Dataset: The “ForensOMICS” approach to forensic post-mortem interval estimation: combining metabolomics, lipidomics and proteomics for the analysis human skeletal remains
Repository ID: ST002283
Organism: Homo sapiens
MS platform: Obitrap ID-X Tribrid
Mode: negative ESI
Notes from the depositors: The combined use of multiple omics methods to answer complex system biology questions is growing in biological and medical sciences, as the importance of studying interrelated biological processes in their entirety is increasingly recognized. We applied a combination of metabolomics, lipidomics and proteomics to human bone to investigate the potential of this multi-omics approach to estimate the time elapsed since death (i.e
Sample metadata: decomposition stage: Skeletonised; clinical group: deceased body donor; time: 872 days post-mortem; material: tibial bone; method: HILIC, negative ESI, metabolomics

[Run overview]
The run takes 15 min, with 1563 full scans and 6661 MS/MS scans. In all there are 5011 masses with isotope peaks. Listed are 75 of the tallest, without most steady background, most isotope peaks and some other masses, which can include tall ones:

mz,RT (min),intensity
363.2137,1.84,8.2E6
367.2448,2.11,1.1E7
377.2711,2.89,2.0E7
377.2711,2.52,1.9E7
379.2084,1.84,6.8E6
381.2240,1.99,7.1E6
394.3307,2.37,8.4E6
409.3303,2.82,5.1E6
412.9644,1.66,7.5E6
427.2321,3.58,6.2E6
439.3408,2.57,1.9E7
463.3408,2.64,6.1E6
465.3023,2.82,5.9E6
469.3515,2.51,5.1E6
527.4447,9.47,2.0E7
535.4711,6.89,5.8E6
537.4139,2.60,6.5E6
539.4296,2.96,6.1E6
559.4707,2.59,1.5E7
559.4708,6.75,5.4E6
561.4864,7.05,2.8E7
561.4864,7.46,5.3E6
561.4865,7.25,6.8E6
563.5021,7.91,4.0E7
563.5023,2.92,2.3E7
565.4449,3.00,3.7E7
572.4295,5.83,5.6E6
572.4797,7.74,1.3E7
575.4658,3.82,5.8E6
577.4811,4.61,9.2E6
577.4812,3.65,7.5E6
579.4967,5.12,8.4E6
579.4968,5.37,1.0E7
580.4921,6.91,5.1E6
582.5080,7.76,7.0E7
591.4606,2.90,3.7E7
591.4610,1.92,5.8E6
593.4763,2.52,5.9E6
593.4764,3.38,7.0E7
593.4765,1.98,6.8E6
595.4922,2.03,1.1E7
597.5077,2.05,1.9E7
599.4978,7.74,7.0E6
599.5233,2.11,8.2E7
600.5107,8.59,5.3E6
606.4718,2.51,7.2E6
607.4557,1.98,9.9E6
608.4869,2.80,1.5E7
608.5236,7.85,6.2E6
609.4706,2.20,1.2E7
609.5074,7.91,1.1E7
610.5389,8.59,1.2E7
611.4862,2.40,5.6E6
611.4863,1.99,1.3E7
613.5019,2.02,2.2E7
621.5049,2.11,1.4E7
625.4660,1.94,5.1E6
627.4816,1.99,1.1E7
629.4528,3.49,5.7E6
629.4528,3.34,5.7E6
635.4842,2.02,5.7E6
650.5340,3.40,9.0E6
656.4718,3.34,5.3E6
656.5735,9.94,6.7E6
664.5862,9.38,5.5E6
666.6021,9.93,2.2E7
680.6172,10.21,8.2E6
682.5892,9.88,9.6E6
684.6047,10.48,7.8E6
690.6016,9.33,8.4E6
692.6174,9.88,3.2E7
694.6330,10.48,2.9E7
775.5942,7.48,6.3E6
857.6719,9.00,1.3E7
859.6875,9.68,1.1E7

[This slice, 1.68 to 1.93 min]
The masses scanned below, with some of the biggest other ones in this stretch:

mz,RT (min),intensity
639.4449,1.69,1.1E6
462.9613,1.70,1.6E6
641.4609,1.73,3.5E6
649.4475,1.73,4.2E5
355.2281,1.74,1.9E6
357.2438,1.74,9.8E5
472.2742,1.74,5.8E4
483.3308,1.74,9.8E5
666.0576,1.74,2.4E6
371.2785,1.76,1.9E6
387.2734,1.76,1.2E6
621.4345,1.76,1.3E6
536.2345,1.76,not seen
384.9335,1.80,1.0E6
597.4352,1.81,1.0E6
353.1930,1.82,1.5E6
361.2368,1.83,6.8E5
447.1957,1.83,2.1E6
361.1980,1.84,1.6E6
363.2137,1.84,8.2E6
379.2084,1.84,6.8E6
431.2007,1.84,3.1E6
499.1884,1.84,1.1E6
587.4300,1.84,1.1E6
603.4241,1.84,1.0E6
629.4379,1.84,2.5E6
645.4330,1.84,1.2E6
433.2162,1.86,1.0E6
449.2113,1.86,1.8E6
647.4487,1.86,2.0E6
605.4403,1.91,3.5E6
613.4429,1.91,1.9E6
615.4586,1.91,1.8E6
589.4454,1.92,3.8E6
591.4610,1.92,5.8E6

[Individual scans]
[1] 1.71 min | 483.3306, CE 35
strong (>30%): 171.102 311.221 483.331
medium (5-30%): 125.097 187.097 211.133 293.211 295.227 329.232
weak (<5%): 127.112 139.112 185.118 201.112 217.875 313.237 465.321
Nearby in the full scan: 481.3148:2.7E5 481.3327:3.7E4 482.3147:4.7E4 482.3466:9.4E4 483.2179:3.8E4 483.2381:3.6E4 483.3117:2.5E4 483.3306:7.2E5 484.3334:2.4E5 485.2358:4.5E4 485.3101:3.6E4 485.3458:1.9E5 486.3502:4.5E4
The ion is C27H47O7-.
Peak formulas, by exact mass: 125.097 C8H13O- | 171.102 C9H15O3- | 187.097 C9H15O4- | 211.133 C12H19O3- | 293.211 C18H29O3- | 295.227 C18H31O3- | 311.221 C18H31O4- | 329.232 C18H33O5- | 465.321 C27H45O6- | 483.331 C27H47O7- (precursor)

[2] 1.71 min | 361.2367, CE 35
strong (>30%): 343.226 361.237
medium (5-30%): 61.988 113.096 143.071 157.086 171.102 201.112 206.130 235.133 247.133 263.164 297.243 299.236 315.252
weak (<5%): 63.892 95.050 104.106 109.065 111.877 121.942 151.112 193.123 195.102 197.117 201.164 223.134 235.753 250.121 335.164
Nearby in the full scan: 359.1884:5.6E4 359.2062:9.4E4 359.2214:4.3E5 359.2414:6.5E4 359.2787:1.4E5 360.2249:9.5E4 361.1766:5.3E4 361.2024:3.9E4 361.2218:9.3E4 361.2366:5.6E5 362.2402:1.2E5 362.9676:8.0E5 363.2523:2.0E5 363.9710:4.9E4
The ion is C22H33O4-.
Peak formulas, by exact mass: 95.050 C6H7O- | 109.065 C7H9O- | 113.096 C7H13O- | 143.071 C7H11O3- | 151.112 C10H15O- | 157.086 C8H13O3- | 171.102 C9H15O3- | 193.123 C12H17O2- | 195.102 C11H15O3- | 197.117 C11H17O3- | 201.112 C10H17O4- | 201.164 C15H21- | 223.134 C13H19O3- | 235.133 C14H19O3- | 247.133 C15H19O3- | 263.164 C16H23O3- | 299.236 C21H31O- | 343.226 C22H31O3- | 361.237 C22H33O4- (precursor)

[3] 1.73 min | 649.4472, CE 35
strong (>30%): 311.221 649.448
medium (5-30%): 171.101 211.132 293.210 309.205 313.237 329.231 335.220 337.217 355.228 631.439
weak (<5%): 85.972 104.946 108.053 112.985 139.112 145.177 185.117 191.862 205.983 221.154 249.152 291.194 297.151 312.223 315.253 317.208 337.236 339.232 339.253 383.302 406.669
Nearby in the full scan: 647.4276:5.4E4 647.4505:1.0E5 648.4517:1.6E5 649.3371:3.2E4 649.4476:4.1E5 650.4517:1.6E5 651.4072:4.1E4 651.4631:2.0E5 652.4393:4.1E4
Formula candidates: C41H61O6-, score 0.79. If right, neutral C41H62O6, [M-H]-. If C41H61O6-: fragment formulas: 631.439 C41H59O5-, 355.228 C23H31O3-, 339.253 C20H35O4-, 339.232 C23H31O2-, 337.236 C20H33O4-, 337.217 C23H29O2-, 335.220 C20H31O4-, 329.231 C18H33O5-, 315.253 C18H35O4-, 313.237 C18H33O4-, 311.221 C18H31O4-, 309.205 C18H29O4-, 297.151 C19H21O3-, 293.210 C18H29O3-, 291.194 C18H27O3-, 221.154 C14H21O2-, 211.132 C12H19O3-, 185.117 C10H17O3-, 171.101 C9H15O3-, 139.112 C9H15O-.

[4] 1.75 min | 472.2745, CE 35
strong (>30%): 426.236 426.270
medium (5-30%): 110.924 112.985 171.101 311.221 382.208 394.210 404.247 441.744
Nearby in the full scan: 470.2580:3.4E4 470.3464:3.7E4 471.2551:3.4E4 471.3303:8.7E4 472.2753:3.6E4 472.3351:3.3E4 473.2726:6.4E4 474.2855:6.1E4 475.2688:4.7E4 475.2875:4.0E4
The ion is C21H38N5O7-. This scan alone may not settle the call.
Peak formulas, by exact mass: 171.101 C9H15O3- | 382.208 C17H28N5O5- | 394.210 C18H28N5O5- | 404.247 C17H34N5O6- | 426.236 C19H32N5O6- | 426.270 C20H36N5O5-

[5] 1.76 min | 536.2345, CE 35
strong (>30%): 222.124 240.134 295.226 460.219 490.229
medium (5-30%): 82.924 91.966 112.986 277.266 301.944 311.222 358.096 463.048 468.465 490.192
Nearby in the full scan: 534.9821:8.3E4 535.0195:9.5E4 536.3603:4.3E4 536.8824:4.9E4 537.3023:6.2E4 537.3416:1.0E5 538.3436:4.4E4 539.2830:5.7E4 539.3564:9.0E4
The ion is C24H34N5O9-. This scan alone may not settle the call.
Peak formulas, by exact mass: 222.124 C11H16N3O2- | 240.134 C11H18N3O3- | 295.226 C18H31O3- | 460.219 C22H30N5O6- | 490.192 C22H28N5O8- | 490.229 C23H32N5O7-

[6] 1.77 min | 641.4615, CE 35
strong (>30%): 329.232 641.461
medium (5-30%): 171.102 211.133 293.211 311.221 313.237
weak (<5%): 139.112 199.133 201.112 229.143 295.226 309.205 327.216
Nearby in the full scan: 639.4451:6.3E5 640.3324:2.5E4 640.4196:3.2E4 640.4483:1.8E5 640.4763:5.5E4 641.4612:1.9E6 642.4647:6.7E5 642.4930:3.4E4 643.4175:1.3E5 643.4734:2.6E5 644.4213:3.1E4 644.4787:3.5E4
Best ion formula, uncertain: C36H65O9-. This ion alone may not settle the call.
Peak formulas, by exact mass: 139.112 C9H15O- | 171.102 C9H15O3- | 201.112 C10H17O4- | 211.133 C12H19O3- | 229.143 C12H21O4- | 293.211 C18H29O3- | 311.221 C18H31O4- | 313.237 C18H33O4- | 329.232 C18H33O5- | 641.461 C36H65O9- (precursor)

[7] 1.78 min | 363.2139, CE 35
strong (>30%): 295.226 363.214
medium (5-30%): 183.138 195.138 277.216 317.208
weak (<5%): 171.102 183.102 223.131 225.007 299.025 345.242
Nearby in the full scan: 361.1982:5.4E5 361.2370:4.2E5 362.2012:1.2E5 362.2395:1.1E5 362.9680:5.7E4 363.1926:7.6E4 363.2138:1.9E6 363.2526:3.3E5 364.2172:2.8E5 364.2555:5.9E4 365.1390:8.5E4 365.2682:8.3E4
Formula candidates: C21H31O5-, score 0.35. Precursor loses CH2O2 to 317.208.

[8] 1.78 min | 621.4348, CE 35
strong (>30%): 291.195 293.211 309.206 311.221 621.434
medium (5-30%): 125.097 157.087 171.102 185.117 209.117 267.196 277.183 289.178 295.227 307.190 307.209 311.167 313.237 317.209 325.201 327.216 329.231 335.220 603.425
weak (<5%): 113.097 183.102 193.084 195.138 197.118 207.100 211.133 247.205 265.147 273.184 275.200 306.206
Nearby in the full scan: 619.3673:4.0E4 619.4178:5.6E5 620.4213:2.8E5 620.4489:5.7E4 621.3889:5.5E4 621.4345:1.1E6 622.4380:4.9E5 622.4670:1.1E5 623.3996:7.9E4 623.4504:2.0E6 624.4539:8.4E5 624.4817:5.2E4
Best ion formula, uncertain: C36H61O8-.
Peak formulas, by exact mass: 113.097 C7H13O- | 125.097 C8H13O- | 157.087 C8H13O3- | 171.102 C9H15O3- | 183.102 C10H15O3- | 185.117 C10H17O3- | 195.138 C12H19O2- | 197.118 C11H17O3- | 207.100 C12H15O3- | 209.117 C12H17O3- | 211.133 C12H19O3- | 247.205 C17H27O- | 267.196 C16H27O3- | 273.184 C18H25O2- | 275.200 C18H27O2- | 289.178 C18H25O3- | 291.195 C18H27O3- | 293.211 C18H29O3- | 295.227 C18H31O3- | 307.190 C18H27O4- | 307.209 C15H31O6- | 309.206 C18H29O4- | 311.167 C13H27O8- | 311.221 C18H31O4- | 313.237 C18H33O4- | 317.209 C20H29O3- | 325.201 C18H29O5- | 327.216 C18H31O5- | 329.231 C18H33O5- | 335.220 C20H31O4- | 603.425 C36H59O7- | 621.434 C36H61O8- (precursor)

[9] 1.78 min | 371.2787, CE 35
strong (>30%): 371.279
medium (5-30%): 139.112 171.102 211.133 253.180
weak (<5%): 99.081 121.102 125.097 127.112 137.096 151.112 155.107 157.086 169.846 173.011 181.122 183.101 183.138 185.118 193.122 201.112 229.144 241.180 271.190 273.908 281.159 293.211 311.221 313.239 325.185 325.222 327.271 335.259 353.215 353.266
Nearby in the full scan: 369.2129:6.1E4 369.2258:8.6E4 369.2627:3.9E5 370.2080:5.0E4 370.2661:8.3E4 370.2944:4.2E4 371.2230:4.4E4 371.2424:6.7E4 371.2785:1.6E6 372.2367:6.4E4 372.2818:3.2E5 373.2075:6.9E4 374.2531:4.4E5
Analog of FA 18:1;O3; mass difference +42.0470, +C3H6. So [M-H]- of C21H40O5. The link is tentative.
Peak formulas, by exact mass: 127.112 C8H15O- | 139.112 C9H15O- | 155.107 C9H15O2- | 171.102 C9H15O3- | 183.138 C11H19O2- | 193.122 C12H17O2- | 201.112 C10H17O4- | 211.133 C12H19O3- | 229.144 C12H21O4- | 241.180 C14H25O3- | 253.180 C15H25O3- | 271.190 C15H27O4- | 293.211 C18H29O3- | 311.221 C18H31O4- | 335.259 C21H35O3- | 353.266 C21H37O4- | 371.279 C21H39O5- (precursor)

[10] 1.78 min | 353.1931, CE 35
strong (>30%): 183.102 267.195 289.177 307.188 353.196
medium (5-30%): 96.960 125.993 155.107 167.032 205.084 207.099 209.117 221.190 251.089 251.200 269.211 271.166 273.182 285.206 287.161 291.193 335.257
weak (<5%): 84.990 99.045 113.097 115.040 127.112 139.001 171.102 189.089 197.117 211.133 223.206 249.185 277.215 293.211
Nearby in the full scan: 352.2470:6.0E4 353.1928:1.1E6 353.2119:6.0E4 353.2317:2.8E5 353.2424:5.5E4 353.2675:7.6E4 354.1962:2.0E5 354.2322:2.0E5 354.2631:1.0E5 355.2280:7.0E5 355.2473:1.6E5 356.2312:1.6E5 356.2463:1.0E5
Precursor loses CH2O2 to 307.188, CH2O2 + H2O to 289.177.

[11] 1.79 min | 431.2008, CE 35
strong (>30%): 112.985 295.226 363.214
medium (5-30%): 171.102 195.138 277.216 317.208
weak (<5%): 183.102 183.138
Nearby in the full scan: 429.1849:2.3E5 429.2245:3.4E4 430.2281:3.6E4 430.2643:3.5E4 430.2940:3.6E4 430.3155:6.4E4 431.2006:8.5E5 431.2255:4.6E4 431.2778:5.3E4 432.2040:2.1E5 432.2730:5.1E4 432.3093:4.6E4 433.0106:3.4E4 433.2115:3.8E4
Reads as magnesium adduct ion (MgC15H36N2O8Cl-).

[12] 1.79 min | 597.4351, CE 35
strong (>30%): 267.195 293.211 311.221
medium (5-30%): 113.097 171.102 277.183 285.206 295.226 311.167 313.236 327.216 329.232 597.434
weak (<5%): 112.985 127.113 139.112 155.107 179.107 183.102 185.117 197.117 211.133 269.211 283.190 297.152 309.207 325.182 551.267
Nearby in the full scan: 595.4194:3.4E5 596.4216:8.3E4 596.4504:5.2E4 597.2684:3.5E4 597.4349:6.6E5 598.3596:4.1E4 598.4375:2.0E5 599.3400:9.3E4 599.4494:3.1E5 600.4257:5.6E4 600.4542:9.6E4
Best ion formula, uncertain: C34H61O8-.
Peak formulas, by exact mass: 113.097 C7H13O- | 155.107 C9H15O2- | 171.102 C9H15O3- | 185.117 C10H17O3- | 267.195 C16H27O3- | 285.206 C16H29O4- | 293.211 C18H29O3- | 295.226 C18H31O3- | 297.152 C12H25O8- | 311.167 C13H27O8- | 311.221 C18H31O4- | 313.236 C18H33O4- | 327.216 C18H31O5- | 329.232 C18H33O5- | 597.434 C34H61O8- (precursor)

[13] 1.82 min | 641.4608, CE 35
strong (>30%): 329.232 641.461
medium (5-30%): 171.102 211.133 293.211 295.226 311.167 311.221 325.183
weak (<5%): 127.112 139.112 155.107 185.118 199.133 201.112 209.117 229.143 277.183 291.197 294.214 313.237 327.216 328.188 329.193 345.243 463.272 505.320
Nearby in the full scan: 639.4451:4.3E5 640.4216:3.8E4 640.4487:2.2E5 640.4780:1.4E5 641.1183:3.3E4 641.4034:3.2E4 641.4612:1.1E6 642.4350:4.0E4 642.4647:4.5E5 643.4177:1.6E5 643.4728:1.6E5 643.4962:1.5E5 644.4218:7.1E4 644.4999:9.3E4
Likely formula C34H62O7 ([M+CH3COO]-, ion C36H65O9-). This ion alone may not settle the call.
Peak formulas, by exact mass: 139.112 C9H15O- | 171.102 C9H15O3- | 201.112 C10H17O4- | 211.133 C12H19O3- | 229.143 C12H21O4- | 291.197 C18H27O3- | 293.211 C18H29O3- | 295.226 C18H31O3- | 311.221 C18H31O4- | 313.237 C18H33O4- | 327.216 C18H31O5- | 329.232 C18H33O5- | 641.461 C36H65O9- (precursor)

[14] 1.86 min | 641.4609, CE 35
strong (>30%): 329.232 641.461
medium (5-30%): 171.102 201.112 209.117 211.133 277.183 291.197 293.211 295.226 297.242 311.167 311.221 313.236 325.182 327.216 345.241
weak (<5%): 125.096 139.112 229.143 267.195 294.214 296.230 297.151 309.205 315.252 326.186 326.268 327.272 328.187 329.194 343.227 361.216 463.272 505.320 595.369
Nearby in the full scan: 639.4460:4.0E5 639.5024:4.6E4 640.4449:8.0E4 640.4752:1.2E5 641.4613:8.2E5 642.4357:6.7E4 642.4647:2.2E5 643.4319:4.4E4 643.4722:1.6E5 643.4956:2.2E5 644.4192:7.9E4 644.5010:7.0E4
Best ion formula, uncertain: C36H65O9-. This ion alone may not settle the call.
Peak formulas, by exact mass: 171.102 C9H15O3- | 201.112 C10H17O4- | 209.117 C12H17O3- | 211.133 C12H19O3- | 291.197 C18H27O3- | 293.211 C18H29O3- | 295.226 C18H31O3- | 297.242 C18H33O3- | 309.205 C18H29O4- | 311.221 C18H31O4- | 313.236 C18H33O4- | 327.216 C18H31O5- | 329.232 C18H33O5- | 343.227 C22H31O3- | 345.241 C22H33O3- | 641.461 C36H65O9- (precursor)

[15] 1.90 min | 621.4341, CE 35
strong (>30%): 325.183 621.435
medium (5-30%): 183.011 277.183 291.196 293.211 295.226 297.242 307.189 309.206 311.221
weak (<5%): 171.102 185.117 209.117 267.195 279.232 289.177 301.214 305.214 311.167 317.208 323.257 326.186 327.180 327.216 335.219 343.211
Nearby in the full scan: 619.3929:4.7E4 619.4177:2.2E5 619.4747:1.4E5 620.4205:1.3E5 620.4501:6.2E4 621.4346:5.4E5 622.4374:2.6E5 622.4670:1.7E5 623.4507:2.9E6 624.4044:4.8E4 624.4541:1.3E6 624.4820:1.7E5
Likely formula C36H62O8 ([M-H]-, ion C36H61O8-).
Peak formulas, by exact mass: 171.102 C9H15O3- | 267.195 C16H27O3- | 291.196 C18H27O3- | 293.211 C18H29O3- | 295.226 C18H31O3- | 297.242 C18H33O3- | 307.189 C18H27O4- | 309.206 C18H29O4- | 311.221 C18H31O4- | 317.208 C20H29O3- | 327.216 C18H31O5- | 621.435 C36H61O8- (precursor)

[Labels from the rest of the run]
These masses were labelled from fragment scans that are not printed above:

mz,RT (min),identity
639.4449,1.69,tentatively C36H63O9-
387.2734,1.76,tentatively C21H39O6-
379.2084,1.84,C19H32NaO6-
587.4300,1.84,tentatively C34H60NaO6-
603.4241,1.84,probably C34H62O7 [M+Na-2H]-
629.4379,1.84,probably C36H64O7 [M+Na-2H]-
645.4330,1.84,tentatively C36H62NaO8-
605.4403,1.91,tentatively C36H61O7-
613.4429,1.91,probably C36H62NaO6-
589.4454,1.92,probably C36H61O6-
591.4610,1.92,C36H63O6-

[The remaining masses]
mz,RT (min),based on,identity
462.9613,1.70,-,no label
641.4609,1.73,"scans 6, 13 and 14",probably C34H62O7 [M+CH3COO]-
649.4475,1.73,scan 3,no label
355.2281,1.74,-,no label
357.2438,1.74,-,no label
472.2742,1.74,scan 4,probably C21H38N5O7-
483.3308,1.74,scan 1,C27H47O7-
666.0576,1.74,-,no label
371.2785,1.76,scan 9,probably C21H40O5 [M-H]-
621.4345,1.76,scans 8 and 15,probably C36H62O8 [M-H]-
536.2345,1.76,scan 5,"probably C24H34N5O9- (not in the survey scan, so doubtful)"
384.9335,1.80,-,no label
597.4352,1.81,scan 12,tentatively C34H61O8-
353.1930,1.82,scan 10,no label
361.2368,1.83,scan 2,C22H33O4-
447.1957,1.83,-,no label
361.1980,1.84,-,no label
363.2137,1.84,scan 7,no label
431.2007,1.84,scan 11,probably a magnesium adduct ion
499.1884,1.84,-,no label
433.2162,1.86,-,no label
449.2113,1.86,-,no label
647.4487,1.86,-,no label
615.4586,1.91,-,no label